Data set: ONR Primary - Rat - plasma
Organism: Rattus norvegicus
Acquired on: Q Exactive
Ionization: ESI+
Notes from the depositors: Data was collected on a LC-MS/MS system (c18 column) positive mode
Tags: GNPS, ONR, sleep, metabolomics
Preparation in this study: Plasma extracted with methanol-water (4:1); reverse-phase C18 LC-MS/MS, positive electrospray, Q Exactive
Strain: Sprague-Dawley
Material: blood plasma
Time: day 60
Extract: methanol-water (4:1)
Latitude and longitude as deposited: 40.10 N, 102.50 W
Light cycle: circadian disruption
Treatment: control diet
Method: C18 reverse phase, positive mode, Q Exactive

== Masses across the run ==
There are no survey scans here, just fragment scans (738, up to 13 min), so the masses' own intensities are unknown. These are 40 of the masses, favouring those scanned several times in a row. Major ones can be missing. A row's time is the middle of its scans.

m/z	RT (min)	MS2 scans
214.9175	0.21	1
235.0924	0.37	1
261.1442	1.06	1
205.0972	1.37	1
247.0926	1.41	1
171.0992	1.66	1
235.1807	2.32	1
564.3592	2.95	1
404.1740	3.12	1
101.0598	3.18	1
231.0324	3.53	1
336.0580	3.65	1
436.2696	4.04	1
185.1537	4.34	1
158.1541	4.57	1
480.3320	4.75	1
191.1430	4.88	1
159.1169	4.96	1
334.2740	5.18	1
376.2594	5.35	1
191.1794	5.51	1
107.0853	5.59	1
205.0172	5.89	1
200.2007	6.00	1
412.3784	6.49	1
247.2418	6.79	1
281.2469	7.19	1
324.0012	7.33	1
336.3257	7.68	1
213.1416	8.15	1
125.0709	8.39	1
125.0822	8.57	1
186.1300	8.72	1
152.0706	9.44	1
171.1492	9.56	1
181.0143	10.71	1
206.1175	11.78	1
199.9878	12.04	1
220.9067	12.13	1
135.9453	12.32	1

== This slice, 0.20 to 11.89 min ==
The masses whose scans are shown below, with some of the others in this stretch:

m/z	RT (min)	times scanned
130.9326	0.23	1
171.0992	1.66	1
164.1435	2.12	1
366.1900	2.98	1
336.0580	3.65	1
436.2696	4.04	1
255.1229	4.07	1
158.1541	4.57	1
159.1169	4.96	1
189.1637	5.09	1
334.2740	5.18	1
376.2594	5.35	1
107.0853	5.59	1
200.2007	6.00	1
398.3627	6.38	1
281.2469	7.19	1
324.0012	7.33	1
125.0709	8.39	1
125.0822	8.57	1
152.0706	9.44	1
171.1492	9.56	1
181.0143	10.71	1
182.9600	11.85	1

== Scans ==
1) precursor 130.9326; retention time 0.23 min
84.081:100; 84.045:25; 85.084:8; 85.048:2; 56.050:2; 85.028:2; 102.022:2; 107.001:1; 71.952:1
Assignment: No confident match or formula.

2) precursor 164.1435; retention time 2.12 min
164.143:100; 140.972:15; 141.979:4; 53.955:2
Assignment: Ion formula probably C11H18N+.

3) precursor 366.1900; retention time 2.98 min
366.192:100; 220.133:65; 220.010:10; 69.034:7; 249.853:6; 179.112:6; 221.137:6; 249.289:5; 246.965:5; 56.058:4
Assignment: Precursor loses C6H10O4 to 220.133. Ion formula probably C19H28NO6+. A better scan would help confirm this.

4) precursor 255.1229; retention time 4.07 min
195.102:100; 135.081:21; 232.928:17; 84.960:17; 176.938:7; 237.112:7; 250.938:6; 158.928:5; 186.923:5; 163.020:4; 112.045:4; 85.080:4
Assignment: Precursor loses C2H4O2 to 195.102. Ion formula probably C13H19O5+. Another ion of the same compound would help confirm this.

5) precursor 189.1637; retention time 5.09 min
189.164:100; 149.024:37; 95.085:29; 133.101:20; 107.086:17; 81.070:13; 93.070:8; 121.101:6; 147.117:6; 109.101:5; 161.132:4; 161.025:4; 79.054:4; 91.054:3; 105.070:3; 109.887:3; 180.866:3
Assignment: Precursor loses C2H4 to 161.132, C3H6 to 147.117, C4H8 to 133.101, C5H8 to 121.101. Composition C14H21+; not identified further.

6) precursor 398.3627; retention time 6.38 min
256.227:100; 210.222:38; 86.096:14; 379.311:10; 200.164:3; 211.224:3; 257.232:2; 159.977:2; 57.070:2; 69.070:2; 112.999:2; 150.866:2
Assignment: Ion formula probably C24H48NO3+.

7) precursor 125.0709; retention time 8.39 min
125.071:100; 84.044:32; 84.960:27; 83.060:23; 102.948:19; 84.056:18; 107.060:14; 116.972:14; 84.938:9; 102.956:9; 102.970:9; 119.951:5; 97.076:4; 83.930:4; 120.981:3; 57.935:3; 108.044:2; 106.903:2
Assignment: Precursor loses H2O to 107.060, CO to 97.076, C2H2O to 83.060. Ion formula probably C6H9N2O+.

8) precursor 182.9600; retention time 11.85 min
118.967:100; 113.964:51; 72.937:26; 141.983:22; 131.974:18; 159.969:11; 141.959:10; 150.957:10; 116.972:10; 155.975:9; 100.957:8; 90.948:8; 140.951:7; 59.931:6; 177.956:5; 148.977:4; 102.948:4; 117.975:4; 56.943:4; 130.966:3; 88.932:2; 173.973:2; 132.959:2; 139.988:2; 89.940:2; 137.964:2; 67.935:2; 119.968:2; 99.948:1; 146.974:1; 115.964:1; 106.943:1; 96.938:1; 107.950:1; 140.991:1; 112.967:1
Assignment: Likely inorganic or metal-containing ion.

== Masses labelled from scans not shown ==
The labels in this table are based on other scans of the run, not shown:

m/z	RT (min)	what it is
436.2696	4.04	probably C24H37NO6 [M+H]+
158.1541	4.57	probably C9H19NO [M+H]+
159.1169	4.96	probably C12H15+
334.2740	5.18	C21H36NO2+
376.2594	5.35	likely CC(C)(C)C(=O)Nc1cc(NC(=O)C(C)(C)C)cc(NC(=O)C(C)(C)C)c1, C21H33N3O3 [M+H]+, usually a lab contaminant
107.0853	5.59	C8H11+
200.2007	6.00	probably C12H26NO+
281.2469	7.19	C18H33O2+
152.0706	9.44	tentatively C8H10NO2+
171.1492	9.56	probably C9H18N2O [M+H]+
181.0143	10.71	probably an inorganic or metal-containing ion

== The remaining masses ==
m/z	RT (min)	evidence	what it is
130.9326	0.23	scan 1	unassigned
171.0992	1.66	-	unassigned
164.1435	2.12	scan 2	tentatively C11H18N+
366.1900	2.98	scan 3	tentatively C19H28NO6+
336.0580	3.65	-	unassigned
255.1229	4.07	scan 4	tentatively C13H19O5+
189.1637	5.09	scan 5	C14H21+
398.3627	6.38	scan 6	tentatively C24H48NO3+
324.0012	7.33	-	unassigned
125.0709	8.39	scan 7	tentatively C6H9N2O+
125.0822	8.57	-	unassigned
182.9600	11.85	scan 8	probably an inorganic or metal-containing ion